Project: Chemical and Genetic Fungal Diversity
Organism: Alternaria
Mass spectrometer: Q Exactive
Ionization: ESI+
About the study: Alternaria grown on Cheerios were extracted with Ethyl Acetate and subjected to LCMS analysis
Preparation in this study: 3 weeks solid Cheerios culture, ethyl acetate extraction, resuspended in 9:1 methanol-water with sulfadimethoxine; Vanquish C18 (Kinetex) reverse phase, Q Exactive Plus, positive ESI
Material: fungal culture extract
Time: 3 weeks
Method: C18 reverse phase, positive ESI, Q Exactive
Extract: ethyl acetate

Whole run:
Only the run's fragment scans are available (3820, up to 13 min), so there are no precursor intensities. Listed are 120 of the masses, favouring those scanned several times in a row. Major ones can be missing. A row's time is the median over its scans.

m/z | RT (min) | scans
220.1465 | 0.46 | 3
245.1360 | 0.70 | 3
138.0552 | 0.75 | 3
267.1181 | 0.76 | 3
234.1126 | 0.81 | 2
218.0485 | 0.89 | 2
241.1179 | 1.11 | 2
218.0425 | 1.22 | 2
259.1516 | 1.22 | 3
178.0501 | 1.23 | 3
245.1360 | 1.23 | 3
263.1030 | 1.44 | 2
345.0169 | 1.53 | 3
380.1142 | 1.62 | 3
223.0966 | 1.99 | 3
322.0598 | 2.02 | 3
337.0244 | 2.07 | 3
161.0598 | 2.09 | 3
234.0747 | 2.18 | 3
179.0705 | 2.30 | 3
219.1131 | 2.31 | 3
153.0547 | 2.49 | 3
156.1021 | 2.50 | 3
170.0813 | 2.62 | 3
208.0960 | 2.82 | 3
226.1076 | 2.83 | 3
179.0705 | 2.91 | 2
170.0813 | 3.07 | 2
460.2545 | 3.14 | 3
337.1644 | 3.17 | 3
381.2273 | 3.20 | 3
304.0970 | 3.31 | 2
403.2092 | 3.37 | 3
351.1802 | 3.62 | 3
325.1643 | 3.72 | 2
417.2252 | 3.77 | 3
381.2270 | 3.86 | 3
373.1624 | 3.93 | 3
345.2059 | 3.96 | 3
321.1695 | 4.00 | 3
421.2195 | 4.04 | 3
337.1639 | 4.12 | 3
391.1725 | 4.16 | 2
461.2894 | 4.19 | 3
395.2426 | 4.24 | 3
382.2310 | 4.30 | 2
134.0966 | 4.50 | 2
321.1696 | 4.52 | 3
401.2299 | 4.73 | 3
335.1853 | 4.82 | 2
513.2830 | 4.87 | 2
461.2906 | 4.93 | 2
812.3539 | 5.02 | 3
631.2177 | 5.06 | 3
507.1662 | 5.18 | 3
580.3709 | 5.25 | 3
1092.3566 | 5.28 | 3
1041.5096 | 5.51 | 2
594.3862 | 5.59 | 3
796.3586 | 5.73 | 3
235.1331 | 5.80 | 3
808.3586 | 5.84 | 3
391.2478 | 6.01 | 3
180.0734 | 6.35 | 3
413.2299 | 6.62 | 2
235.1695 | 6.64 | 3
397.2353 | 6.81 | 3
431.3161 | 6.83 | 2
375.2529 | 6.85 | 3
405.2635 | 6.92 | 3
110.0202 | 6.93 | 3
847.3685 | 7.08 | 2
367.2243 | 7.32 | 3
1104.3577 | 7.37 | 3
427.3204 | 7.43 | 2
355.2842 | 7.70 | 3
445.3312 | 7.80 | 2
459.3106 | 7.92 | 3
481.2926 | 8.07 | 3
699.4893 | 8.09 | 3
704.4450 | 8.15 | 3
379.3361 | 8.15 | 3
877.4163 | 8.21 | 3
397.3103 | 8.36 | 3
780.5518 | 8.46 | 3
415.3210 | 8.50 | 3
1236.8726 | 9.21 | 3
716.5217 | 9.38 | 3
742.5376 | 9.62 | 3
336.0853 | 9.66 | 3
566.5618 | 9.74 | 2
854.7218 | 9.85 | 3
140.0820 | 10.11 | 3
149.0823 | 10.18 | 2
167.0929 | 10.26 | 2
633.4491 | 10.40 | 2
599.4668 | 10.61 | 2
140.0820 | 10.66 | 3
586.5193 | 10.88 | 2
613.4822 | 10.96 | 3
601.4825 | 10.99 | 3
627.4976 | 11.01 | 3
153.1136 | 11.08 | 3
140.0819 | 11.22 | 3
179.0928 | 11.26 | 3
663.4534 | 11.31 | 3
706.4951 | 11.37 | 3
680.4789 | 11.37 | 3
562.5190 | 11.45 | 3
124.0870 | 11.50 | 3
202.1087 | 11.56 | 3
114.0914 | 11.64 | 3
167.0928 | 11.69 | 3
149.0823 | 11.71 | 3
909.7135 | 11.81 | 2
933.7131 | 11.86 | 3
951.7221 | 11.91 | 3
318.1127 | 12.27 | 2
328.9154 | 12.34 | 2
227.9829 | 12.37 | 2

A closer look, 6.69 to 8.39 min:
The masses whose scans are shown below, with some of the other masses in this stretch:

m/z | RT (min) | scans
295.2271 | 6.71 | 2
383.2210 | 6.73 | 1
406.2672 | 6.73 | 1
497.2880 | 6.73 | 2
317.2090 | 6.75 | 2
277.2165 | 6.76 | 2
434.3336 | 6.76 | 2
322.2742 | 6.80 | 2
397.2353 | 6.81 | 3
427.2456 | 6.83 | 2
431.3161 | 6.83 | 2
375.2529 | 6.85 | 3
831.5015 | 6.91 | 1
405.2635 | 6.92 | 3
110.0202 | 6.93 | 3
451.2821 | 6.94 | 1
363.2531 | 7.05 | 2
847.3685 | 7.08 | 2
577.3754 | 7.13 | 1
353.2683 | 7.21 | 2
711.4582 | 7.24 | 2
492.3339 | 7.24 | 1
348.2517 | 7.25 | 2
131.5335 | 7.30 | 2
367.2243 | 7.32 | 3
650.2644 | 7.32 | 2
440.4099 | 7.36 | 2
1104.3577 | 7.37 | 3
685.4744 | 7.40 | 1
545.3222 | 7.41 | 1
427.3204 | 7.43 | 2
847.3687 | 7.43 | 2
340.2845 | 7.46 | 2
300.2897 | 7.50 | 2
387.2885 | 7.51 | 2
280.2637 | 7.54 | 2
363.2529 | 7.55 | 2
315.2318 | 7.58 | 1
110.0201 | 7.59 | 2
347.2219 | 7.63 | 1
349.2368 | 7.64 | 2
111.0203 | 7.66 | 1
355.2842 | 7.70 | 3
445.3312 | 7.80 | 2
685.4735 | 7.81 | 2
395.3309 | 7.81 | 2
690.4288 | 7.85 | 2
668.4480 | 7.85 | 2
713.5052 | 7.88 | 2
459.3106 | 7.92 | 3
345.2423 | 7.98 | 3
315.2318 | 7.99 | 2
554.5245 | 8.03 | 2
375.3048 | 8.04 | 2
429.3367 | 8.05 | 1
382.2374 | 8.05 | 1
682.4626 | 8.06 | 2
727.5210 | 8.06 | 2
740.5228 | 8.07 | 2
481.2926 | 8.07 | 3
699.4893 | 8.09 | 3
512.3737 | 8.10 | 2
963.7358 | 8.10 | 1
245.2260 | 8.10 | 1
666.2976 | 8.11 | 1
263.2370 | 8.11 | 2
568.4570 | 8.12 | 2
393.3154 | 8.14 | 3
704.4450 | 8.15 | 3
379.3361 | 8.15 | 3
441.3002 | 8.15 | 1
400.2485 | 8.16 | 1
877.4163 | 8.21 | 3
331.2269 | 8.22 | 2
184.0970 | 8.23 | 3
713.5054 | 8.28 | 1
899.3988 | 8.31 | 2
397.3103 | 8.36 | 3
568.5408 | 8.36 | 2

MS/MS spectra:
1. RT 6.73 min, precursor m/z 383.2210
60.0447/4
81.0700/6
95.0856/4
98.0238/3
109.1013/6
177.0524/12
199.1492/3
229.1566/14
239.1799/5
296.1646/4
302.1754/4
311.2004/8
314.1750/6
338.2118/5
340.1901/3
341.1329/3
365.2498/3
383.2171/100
Small ions: 109.1013 C8H13+, 98.0238 C4H4NO2+, 95.0856 C7H11+, 81.0700 C6H9+, 60.0447 C2H6NO+. Formula: undetermined. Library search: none.

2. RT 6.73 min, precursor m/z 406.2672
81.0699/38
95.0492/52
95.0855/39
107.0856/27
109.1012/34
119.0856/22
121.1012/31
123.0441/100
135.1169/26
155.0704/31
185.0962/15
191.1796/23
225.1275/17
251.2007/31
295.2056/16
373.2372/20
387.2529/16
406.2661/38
The ion is C24H37O5+. Likely class: Prenol lipids. What was isolated is the M+1 isotope of that ion.

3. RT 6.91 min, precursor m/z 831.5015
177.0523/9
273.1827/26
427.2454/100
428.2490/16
Best ion formula, uncertain: C48H72NaO10+.
Peak assignments:
  427.2454 C24H36NaO5+
  273.1827 C16H26NaO2+
  177.0523 C8H10NaO3+

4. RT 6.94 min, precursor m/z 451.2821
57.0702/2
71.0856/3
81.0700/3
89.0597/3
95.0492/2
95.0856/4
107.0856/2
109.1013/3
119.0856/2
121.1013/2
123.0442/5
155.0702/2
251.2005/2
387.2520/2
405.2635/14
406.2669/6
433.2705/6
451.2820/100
Precursor loses H2O to 433.2705. Small ions: 155.0702 C8H11O3+, 123.0442 C7H7O2+, 121.1013 C9H13+, 119.0856 C9H11+, 109.1013 C8H13+, 107.0856 C8H11+, 95.0856 C7H11+, 95.0492 C6H7O+, 89.0597 C4H9O2+, 81.0700 C6H9+, 71.0856 C5H11+, 57.0702 C4H9+. Often a marker: 89.0597 (polyethylene glycol unit); isomers are possible. Formula: undetermined. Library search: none.

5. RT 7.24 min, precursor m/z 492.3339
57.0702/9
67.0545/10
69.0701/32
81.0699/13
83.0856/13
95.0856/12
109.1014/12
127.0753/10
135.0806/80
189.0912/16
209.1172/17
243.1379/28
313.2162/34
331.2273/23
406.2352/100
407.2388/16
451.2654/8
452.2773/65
Likely formula C28H42O6 ([M+NH4]+, ion C28H46NO6+). This scan alone may not settle the call.
Peak assignments:
  406.2352 C23H34O6+•
  331.2273 C21H31O3+
  313.2162 C21H29O2+
  243.1379 C16H19O2+
  209.1172 C12H17O3+
  189.0912 C12H13O2+
  135.0806 C9H11O+
  127.0753 C7H11O2+
  109.1014 C8H13+
  95.0856 C7H11+
  83.0856 C6H11+
  81.0699 C6H9+
  69.0701 C5H9+
  67.0545 C5H7+
  57.0702 C4H9+

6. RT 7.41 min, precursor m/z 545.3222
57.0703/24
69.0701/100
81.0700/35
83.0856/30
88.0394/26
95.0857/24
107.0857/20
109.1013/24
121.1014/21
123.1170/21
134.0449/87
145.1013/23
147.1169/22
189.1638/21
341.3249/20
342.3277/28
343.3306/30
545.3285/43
Ranked ion formulas (unconfirmed): C30H45N2O7+, score 0.50. If C30H45N2O7+: fragments: 189.1638 C14H21+, 147.1169 C11H15+, 145.1013 C11H13+, 134.0449 C4H8NO4+, 123.1170 C9H15+, 121.1014 C9H13+, 109.1013 C8H13+, 107.0857 C8H11+, 95.0857 C7H11+, 88.0394 C3H6NO2+, 83.0856 C6H11+, 81.0700 C6H9+, 69.0701 C5H9+, 57.0703 C4H9+. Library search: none.

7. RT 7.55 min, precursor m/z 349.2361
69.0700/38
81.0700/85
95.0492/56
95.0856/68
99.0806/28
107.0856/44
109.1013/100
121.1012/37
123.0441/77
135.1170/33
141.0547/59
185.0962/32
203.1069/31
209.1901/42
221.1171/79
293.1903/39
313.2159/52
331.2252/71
Likely formula C21H32O4 ([M+H]+, ion C21H33O4+).
Peak assignments:
  313.2159 C21H29O2+ loss of 2 H2O
  221.1171 C13H17O3+
  209.1901 C14H25O+
  203.1069 C13H15O2+
  185.0962 C13H13O+
  141.0547 C7H9O3+
  135.1170 C10H15+
  123.0441 C7H7O2+
  121.1012 C9H13+
  109.1013 C8H13+
  107.0856 C8H11+
  99.0806 C6H11O+
  95.0856 C7H11+
  95.0492 C6H7O+
  81.0700 C6H9+
  69.0700 C5H9+

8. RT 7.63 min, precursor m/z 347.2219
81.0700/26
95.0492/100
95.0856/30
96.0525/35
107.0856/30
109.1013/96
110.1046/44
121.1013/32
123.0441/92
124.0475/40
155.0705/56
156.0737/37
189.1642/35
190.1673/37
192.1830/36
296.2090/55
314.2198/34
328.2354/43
Likely formula C21H30O4 ([M+H]+, ion C21H31O4+).
Peak assignments:
  189.1642 C14H21+
  155.0705 C8H11O3+
  123.0441 C7H7O2+
  121.1013 C9H13+
  109.1013 C8H13+
  107.0856 C8H11+
  95.0856 C7H11+
  95.0492 C6H7O+
  81.0700 C6H9+

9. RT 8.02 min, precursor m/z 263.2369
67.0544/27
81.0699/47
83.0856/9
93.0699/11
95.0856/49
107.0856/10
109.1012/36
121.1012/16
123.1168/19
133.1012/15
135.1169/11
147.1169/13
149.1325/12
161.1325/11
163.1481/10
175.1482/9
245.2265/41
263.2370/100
The ion is C18H31O+. Likely class: Fatty Acyls.
Peak assignments:
  263.2370 precursor
  245.2265 C18H29+ loss of H2O
  175.1482 C13H19+ loss of C5H12O
  163.1481 C12H19+
  161.1325 C12H17+
  149.1325 C11H17+
  147.1169 C11H15+
  135.1169 C10H15+
  133.1012 C10H13+
  123.1168 C9H15+
  121.1012 C9H13+
  109.1012 C8H13+
  107.0856 C8H11+
  95.0856 C7H11+
  93.0699 C7H9+
  83.0856 C6H11+
  81.0699 C6H9+
  67.0544 C5H7+

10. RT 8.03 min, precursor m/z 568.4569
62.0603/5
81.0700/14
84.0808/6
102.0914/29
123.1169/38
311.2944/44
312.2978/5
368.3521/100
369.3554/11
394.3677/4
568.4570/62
The ion is C33H62NO6+. Likely class: Fatty Acyls.
Peak assignments:
  568.4570 precursor
  394.3677 C25H48NO2+
  368.3521 C23H46NO2+
  311.2944 C20H39O2+
  123.1169 C9H15+
  102.0914 C5H12NO+
  84.0808 C5H10N+
  81.0700 C6H9+
  62.0603 C2H8NO+

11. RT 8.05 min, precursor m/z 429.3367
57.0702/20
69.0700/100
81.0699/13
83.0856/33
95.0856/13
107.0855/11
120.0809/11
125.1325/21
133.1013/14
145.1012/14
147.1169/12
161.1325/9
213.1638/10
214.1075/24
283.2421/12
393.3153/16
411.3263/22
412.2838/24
Level 3: C28H44O3 | [M+H]+ | Ergosterol peroxide or isomer | CC(C)C(C)C=CC(C)C1CCC2C1(C)CCC1C23C=CC2(CC(O)CCC12C)OO3.
Peak assignments:
  411.3263 C28H43O2+ loss of H2O
  393.3153 C28H41O+ loss of 2 H2O
  161.1325 C12H17+
  147.1169 C11H15+
  145.1012 C11H13+
  133.1013 C10H13+
  125.1325 C9H17+
  107.0855 C8H11+
  95.0856 C7H11+
  83.0856 C6H11+
  81.0699 C6H9+
  69.0700 C5H9+
  57.0702 C4H9+

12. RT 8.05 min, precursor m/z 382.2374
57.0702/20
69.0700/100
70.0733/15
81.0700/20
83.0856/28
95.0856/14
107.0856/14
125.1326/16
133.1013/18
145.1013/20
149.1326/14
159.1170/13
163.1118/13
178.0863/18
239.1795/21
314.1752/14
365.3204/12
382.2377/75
The ion is C24H32NO3+.
Peak assignments:
  382.2377 precursor
  314.1752 C19H24NO3+ loss of C5H8
  239.1795 C18H23+
  178.0863 C10H12NO2+
  163.1118 C11H15O+
  159.1170 C12H15+
  149.1326 C11H17+
  145.1013 C11H13+
  133.1013 C10H13+
  125.1326 C9H17+
  107.0856 C8H11+
  95.0856 C7H11+
  83.0856 C6H11+
  81.0700 C6H9+
  69.0700 C5H9+
  57.0702 C4H9+

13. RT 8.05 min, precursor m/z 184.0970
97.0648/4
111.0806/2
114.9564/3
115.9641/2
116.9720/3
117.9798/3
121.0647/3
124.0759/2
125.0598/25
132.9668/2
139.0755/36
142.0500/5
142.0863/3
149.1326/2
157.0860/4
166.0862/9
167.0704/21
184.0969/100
Likely formula C9H13NO3 ([M+H]+, ion C9H14NO3+).
Candidates for C9H13NO3 [M+H]+, with the chance of each:
  15% 3-Aipta, CC(=O)C1=C(O)C(C(C)C)NC1=O
  85% something else
Peak assignments:
  184.0969 precursor
  167.0704 C9H11O3+ loss of NH3
  166.0862 C9H12NO2+ loss of H2O
  157.0860 C8H13O3+ loss of HCN
  142.0863 C7H12NO2+ loss of C2H2O
  142.0500 C6H8NO3+ loss of C3H6
  139.0755 C8H11O2+ loss of CH3NO
  125.0598 C7H9O2+ loss of C2H5NO
  124.0759 C7H10NO+ loss of C2H4O2
  121.0647 C8H9O+ loss of CH5NO2
  111.0806 C7H11O+ loss of C2H3NO2
  97.0648 C6H9O+ loss of C3H5NO2

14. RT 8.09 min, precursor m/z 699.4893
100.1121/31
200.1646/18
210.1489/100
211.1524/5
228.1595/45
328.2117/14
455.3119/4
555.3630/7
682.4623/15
Enniatin A, C36H63N3O9, [M+NH4]+, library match (level 2). SMILES CCC(C)C1C(=O)OC(C(C)C)C(=O)N(C)C(C(C)CC)C(=O)OC(C(C)C)C(=O)N(C)C(C(C)CC)C(=O)OC(C(C)C)C(=O)N1C Isomers are not excluded.
Peak assignments:
  682.4623 C36H64N3O9+ loss of NH3
  555.3630 C29H51N2O8+
  455.3119 C24H43N2O6+
  328.2117 C17H30NO5+
  228.1595 C12H22NO3+
  210.1489 C12H20NO2+
  200.1646 C11H22NO2+
  100.1121 C6H14N+

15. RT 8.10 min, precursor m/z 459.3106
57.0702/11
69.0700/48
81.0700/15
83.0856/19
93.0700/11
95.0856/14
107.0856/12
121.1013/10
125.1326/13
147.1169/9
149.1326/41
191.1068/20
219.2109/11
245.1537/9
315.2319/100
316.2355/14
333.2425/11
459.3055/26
The ion is C28H43O5+.
Peak assignments:
  459.3055 precursor
  333.2425 C21H33O3+
  315.2319 C21H31O2+
  245.1537 C16H21O2+
  219.2109 C16H27+
  191.1068 C12H15O2+
  149.1326 C11H17+
  147.1169 C11H15+
  125.1326 C9H17+
  121.1013 C9H13+
  107.0856 C8H11+
  95.0856 C7H11+
  93.0700 C7H9+
  83.0856 C6H11+
  81.0700 C6H9+
  69.0700 C5H9+
  57.0702 C4H9+

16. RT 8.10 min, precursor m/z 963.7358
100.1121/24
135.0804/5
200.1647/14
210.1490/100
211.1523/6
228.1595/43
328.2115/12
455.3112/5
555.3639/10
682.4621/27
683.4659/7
Small ions: 135.0804 C9H11O+, 100.1121 C6H14N+. Formula: undetermined. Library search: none.

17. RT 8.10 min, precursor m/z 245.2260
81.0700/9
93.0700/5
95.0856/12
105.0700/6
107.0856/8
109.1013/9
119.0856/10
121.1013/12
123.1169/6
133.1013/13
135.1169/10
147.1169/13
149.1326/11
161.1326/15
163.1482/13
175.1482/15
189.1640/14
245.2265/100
The ion is C18H29+. May be an in-source fragment.
Peak assignments:
  245.2265 precursor
  189.1640 C14H21+ loss of C4H8
  175.1482 C13H19+ loss of C5H10
  163.1482 C12H19+ loss of C6H10
  161.1326 C12H17+ loss of C6H12
  149.1326 C11H17+ loss of C7H12
  147.1169 C11H15+ loss of C7H14
  135.1169 C10H15+
  133.1013 C10H13+
  123.1169 C9H15+
  121.1013 C9H13+
  119.0856 C9H11+
  109.1013 C8H13+
  107.0856 C8H11+
  105.0700 C8H9+
  95.0856 C7H11+
  93.0700 C7H9+
  81.0700 C6H9+

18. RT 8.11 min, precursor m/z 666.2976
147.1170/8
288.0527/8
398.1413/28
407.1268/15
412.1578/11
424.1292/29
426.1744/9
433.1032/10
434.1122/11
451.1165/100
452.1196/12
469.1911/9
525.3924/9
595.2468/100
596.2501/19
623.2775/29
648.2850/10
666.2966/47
C29H39F3N9O6+ fits the precursor's mass; [M+H]+ of C29H38F3N9O6. Structure not assigned.
Peak assignments:
  666.2966 precursor
  648.2850 C29H37F3N9O5+ loss of H2O
  623.2775 C27H36F3N9O5+•
  434.1122 C16H14F2N9O4+
  407.1268 C17H17F2N6O4+
  147.1170 C11H15+

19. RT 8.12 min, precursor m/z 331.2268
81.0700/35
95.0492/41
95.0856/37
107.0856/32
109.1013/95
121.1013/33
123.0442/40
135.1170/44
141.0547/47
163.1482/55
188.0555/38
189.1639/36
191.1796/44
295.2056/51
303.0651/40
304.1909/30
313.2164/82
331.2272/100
The ion is C21H31O3+. Likely class: Prenol lipids.
Peak assignments:
  331.2272 precursor
  313.2164 C21H29O2+ loss of H2O
  295.2056 C21H27O+ loss of 2 H2O
  191.1796 C14H23+
  189.1639 C14H21+
  163.1482 C12H19+
  141.0547 C7H9O3+
  135.1170 C10H15+
  123.0442 C7H7O2+
  121.1013 C9H13+
  109.1013 C8H13+
  107.0856 C8H11+
  95.0856 C7H11+
  95.0492 C6H7O+
  81.0700 C6H9+

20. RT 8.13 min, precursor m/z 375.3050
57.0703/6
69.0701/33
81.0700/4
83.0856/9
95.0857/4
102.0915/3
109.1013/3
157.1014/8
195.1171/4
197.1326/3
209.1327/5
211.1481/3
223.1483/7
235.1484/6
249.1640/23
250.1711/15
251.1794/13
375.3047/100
The ion is C28H39+.
Peak assignments:
  375.3047 precursor
  251.1794 C19H23+
  250.1711 C19H22+•
  249.1640 C19H21+
  235.1484 C18H19+
  223.1483 C17H19+
  211.1481 C16H19+
  209.1327 C16H17+
  197.1326 C15H17+
  195.1171 C15H15+
  157.1014 C12H13+
  109.1013 C8H13+
  95.0857 C7H11+
  83.0856 C6H11+
  81.0700 C6H9+
  69.0701 C5H9+
  57.0703 C4H9+

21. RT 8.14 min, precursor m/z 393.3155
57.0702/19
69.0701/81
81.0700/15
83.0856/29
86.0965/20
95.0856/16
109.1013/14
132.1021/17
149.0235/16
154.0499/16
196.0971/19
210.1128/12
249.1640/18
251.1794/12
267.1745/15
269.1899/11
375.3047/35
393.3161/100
The ion is best explained as C28H41O+.
Peak assignments:
  393.3161 precursor
  375.3047 C28H39+ loss of H2O
  269.1899 C19H25O+
  267.1745 C19H23O+
  251.1794 C19H23+
  249.1640 C19H21+
  109.1013 C8H13+
  95.0856 C7H11+
  83.0856 C6H11+
  81.0700 C6H9+
  69.0701 C5H9+
  57.0702 C4H9+

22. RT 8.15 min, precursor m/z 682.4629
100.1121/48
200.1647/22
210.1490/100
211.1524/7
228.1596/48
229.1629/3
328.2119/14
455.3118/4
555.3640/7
Comes out with scan 14, and the two masses fit one molecule, C36H63N3O9, as [M+NH4]+ there and [M+H]+ here. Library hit: Enniatin A; C36H63N3O9; [M+H]+; CCC(C)C1C(=O)OC(C(C)C)C(=O)N(C)C(C(C)CC)C(=O)OC(C(C)C)C(=O)N(C)C(C(C)CC)C(=O)OC(C(C)C)C(=O)N1C. A positional isomer or stereoisomer could give the same spectrum.
Peak assignments:
  555.3640 C29H51N2O8+
  455.3118 C24H43N2O6+
  328.2119 C17H30NO5+
  228.1596 C12H22NO3+
  210.1490 C12H20NO2+
  200.1647 C11H22NO2+
  100.1121 C6H14N+

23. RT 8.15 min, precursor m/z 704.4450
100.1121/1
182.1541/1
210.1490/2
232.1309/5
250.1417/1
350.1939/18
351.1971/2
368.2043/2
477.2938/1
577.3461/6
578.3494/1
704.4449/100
Appears at about the same time as scan 14, and together they fit one molecule, C36H63N3O9, as [M+NH4]+ there and [M+Na]+ here. C36H63N3O9, seen as [M+Na]+. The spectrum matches Enniatin A, CCC(C)C1C(=O)OC(C(C)C)C(=O)N(C)C(C(C)CC)C(=O)OC(C(C)C)C(=O)N(C)C(C(C)CC)C(=O)OC(C(C)C)C(=O)N1C (MSI level 2). Regioisomers cannot be ruled out by MS2. Compound class: Peptidomimetics.
Peak assignments:
  704.4449 precursor
  577.3461 C29H50N2NaO8+
  477.2938 C24H42N2NaO6+
  350.1939 C17H29NNaO5+
  250.1417 C12H21NNaO3+
  232.1309 C12H19NNaO2+
  210.1490 C12H20NO2+
  182.1541 C11H20NO+
  100.1121 C6H14N+

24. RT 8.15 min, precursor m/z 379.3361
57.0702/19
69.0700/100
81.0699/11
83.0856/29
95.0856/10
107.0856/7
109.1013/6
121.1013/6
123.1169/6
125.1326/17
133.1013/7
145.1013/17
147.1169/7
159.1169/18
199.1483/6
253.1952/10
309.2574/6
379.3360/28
The ion is C28H43+. Likely class: Steroids and steroid derivatives.
Candidates, with the chance of each:
  26% Ergosterol, CC(C)C(C)C=CC(C)C1CCC2C3=CC=C4CC(O)CCC4(C)C3CCC21C as [M+H-H2O]+
  8% CC(C)C(C)C=CC(C)C1CCC2C3C(O)C=C4CC(O)CCC4(C)C3CCC12C as [M+H-2H2O]+
  4% CC1=C(C=CC2=CCCC3(C)C2CCC3C(C)C=CC(C)C(C)C)CC(O)CC1 as [M+H-H2O]+
  3% ergosta-7,22-diene-3beta,6beta-diol, CC(C)C(C)C=CC(C)C1CCC2C3=CC(O)C4CC(O)CCC4(C)C3CCC21C as [M+H-2H2O]+
  59% something else
Peak assignments:
  379.3360 precursor
  309.2574 C23H33+ loss of C5H10
  253.1952 C19H25+
  199.1483 C15H19+
  159.1169 C12H15+
  147.1169 C11H15+
  145.1013 C11H13+
  133.1013 C10H13+
  125.1326 C9H17+
  123.1169 C9H15+
  121.1013 C9H13+
  109.1013 C8H13+
  107.0856 C8H11+
  95.0856 C7H11+
  83.0856 C6H11+
  81.0699 C6H9+
  69.0700 C5H9+
  57.0702 C4H9+

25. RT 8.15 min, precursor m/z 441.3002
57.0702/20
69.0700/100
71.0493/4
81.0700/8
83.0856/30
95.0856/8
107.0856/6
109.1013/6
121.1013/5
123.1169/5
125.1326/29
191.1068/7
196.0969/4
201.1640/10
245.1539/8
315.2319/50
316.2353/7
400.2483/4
Best ion formula, uncertain: C28H41O4+.
Peak assignments:
  315.2319 C21H31O2+
  245.1539 C16H21O2+
  201.1640 C15H21+
  191.1068 C12H15O2+
  125.1326 C9H17+
  123.1169 C9H15+
  121.1013 C9H13+
  109.1013 C8H13+
  107.0856 C8H11+
  95.0856 C7H11+
  83.0856 C6H11+
  81.0700 C6H9+
  71.0493 C4H7O+
  69.0700 C5H9+
  57.0702 C4H9+

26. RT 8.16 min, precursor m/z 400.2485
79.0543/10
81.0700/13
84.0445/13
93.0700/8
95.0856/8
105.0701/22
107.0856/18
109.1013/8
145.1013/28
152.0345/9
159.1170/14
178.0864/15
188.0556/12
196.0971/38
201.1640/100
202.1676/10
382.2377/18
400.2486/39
C24H33NO4, [M+H]+: Altersetin or an isomer (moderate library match). CC=CC=CC1C=CC2CC(C)CCC2C1(C)C(O)=C1C(=O)C(C(C)O)N=C1O Could also be CC=CC=CC1C=CC2CC(C)CCC2C1(C)C(=O)c1c(O)[nH]c(C(C)O)c1O. Belongs to Pyrrolines.
Peak assignments:
  400.2486 precursor
  382.2377 C24H32NO3+ loss of H2O
  201.1640 C15H21+
  196.0971 C10H14NO3+
  178.0864 C10H12NO2+
  159.1170 C12H15+
  152.0345 C7H6NO3+
  145.1013 C11H13+
  109.1013 C8H13+
  107.0856 C8H11+
  105.0701 C8H9+
  95.0856 C7H11+
  93.0700 C7H9+
  84.0445 C4H6NO+
  81.0700 C6H9+
  79.0543 C6H7+

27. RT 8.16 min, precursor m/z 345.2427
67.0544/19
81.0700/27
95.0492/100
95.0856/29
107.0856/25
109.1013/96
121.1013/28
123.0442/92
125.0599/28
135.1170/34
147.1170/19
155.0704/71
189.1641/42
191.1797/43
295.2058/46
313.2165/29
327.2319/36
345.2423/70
The ion is C22H33O3+.
Peak assignments:
  345.2423 precursor
  327.2319 C22H31O2+ loss of H2O
  313.2165 C21H29O2+ loss of CH4O
  295.2058 C21H27O+
  191.1797 C14H23+
  189.1641 C14H21+
  155.0704 C8H11O3+
  147.1170 C11H15+
  135.1170 C10H15+
  125.0599 C7H9O2+
  123.0442 C7H7O2+
  121.1013 C9H13+
  109.1013 C8H13+
  107.0856 C8H11+
  95.0856 C7H11+
  95.0492 C6H7O+
  81.0700 C6H9+
  67.0544 C5H7+

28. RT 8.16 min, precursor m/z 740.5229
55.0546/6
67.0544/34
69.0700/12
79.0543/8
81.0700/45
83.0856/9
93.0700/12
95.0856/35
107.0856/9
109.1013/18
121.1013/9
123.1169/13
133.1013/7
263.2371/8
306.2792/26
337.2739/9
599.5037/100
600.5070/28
Lipid: PE 36:4 (C41H74NO8P, [M+H]+). Sum composition; the individual chains are not resolved.
Peak assignments:
  599.5037 C39H67O4+
  337.2739 C21H37O3+
  306.2792 C20H36NO+
  263.2371 C18H31O+
  133.1013 C10H13+
  123.1169 C9H15+
  121.1013 C9H13+
  109.1013 C8H13+
  107.0856 C8H11+
  95.0856 C7H11+
  93.0700 C7H9+
  83.0856 C6H11+
  81.0700 C6H9+
  79.0543 C6H7+
  69.0700 C5H9+
  67.0544 C5H7+
  55.0546 C4H7+

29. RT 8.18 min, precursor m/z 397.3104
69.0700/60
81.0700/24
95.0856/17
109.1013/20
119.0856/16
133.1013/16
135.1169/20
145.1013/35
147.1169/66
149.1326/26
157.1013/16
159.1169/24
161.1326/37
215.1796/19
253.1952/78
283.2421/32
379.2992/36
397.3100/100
The ion is C27H41O2+.
Peak assignments:
  397.3100 precursor
  379.2992 C27H39O+ loss of H2O
  283.2421 C21H31+
  253.1952 C19H25+
  215.1796 C16H23+
  161.1326 C12H17+
  159.1169 C12H15+
  157.1013 C12H13+
  149.1326 C11H17+
  147.1169 C11H15+
  145.1013 C11H13+
  135.1169 C10H15+
  133.1013 C10H13+
  119.0856 C9H11+
  109.1013 C8H13+
  95.0856 C7H11+
  81.0700 C6H9+
  69.0700 C5H9+

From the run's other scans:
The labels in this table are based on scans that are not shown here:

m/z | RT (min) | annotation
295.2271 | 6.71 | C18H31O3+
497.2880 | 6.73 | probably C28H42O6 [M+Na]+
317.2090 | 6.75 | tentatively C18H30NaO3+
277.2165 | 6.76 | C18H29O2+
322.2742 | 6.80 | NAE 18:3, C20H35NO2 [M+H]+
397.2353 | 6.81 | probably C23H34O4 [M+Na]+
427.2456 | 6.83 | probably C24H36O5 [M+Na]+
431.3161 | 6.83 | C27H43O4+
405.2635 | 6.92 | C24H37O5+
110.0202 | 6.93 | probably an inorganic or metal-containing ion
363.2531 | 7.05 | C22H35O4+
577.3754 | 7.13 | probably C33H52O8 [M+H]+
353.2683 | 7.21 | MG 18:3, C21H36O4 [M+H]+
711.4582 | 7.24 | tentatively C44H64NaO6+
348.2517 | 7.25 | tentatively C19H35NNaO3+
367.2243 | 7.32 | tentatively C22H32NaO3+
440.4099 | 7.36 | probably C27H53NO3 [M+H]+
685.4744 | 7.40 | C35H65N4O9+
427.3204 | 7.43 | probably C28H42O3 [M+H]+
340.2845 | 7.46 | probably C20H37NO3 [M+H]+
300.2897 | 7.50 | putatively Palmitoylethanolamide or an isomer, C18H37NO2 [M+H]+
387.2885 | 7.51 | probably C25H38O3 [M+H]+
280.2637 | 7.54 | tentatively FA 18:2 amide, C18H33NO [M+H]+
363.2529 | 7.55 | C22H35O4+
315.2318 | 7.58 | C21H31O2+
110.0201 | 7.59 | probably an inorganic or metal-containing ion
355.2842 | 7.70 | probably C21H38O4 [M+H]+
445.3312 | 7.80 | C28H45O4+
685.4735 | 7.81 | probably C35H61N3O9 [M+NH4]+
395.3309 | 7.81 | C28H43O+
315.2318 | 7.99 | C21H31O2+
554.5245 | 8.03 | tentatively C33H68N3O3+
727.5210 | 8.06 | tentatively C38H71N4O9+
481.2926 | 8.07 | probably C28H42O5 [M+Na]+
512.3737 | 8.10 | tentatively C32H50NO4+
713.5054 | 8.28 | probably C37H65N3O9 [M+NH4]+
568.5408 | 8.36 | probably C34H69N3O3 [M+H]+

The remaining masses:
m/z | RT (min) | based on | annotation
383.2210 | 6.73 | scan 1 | unassigned
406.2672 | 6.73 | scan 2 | perhaps an isotope peak of C24H37O5+
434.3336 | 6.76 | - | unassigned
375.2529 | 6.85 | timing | probably [M+H]+ of the molecule that gives 397.2353 (C23H34O4)
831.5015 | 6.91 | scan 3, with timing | probably [2M+Na]+ of the molecule that gives 427.2456 (C24H36O5)
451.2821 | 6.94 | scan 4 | unassigned
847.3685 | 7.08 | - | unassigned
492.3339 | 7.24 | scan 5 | probably C28H42O6 [M+NH4]+
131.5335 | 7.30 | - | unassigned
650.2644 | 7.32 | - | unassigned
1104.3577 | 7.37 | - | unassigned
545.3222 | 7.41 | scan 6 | unassigned
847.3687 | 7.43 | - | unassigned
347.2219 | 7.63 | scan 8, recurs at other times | probably C21H30O4 [M+H]+ (perhaps background, or a peak's tail)
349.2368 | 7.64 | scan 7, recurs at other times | probably C21H32O4 [M+H]+ (perhaps background, or a peak's tail)
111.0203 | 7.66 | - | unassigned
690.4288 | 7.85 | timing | probably [M+Na]+ of the molecule that gives 685.4735 (C35H61N3O9)
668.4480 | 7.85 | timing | probably [M+H]+ of the molecule that gives 685.4735 (C35H61N3O9)
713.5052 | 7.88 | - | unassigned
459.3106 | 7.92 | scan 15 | C28H43O5+
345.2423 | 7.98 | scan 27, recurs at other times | C22H33O3+ (perhaps background, or a peak's tail)
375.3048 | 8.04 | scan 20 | C28H39+
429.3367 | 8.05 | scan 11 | tentatively Ergosterol peroxide or an isomer, C28H44O3 [M+H]+
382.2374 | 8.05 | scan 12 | C24H32NO3+
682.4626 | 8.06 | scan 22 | putatively Enniatin A or an isomer, C36H63N3O9 [M+H]+
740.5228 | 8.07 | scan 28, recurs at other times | PE 36:4, C41H74NO8P [M+H]+ (perhaps background, or a peak's tail)
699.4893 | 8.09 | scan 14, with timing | probably [M+NH4]+ of the molecule that gives 682.4626 (putatively Enniatin A or an isomer)
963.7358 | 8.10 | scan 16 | unassigned
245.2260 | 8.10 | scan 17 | C18H29+
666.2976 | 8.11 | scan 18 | probably C29H38F3N9O6 [M+H]+
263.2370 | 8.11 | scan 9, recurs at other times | C18H31O+ (perhaps background, or a peak's tail)
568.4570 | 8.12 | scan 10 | C33H62NO6+
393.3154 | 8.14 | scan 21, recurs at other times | C28H41O+ (perhaps background, or a peak's tail)
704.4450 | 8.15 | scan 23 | putatively Enniatin A or an isomer, C36H63N3O9 [M+Na]+
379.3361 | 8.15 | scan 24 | C28H43+
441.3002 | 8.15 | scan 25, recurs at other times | tentatively C28H41O4+ (perhaps background, or a peak's tail)
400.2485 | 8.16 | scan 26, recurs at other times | tentatively Altersetin or an isomer, C24H33NO4 [M+H]+ (perhaps background, or a peak's tail)
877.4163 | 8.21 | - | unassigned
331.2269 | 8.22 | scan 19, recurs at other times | C21H31O3+ (perhaps background, or a peak's tail)
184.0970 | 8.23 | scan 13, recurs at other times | probably C9H13NO3 [M+H]+ (perhaps background, or a peak's tail)
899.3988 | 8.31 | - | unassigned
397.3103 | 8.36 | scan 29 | C27H41O2+

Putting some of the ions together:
- At 6.81 min, 2 masses probably come from one molecule, C23H34O4: 397.2353 [M+Na]+ and 375.2529 [M+H]+.
- At 6.83 min, 2 masses probably come from one molecule, C24H36O5: 427.2456 [M+Na]+ and 831.5015 [2M+Na]+.
- At 7.81 min, 3 masses probably come from one molecule, C35H61N3O9: 685.4735 [M+NH4]+, 668.4480 [M+H]+ and 690.4288 [M+Na]+.
- At 8.06 min, 2 masses probably come from one molecule, putatively Enniatin A or an isomer (C36H63N3O9): 682.4626 [M+H]+ and 699.4893 [M+NH4]+.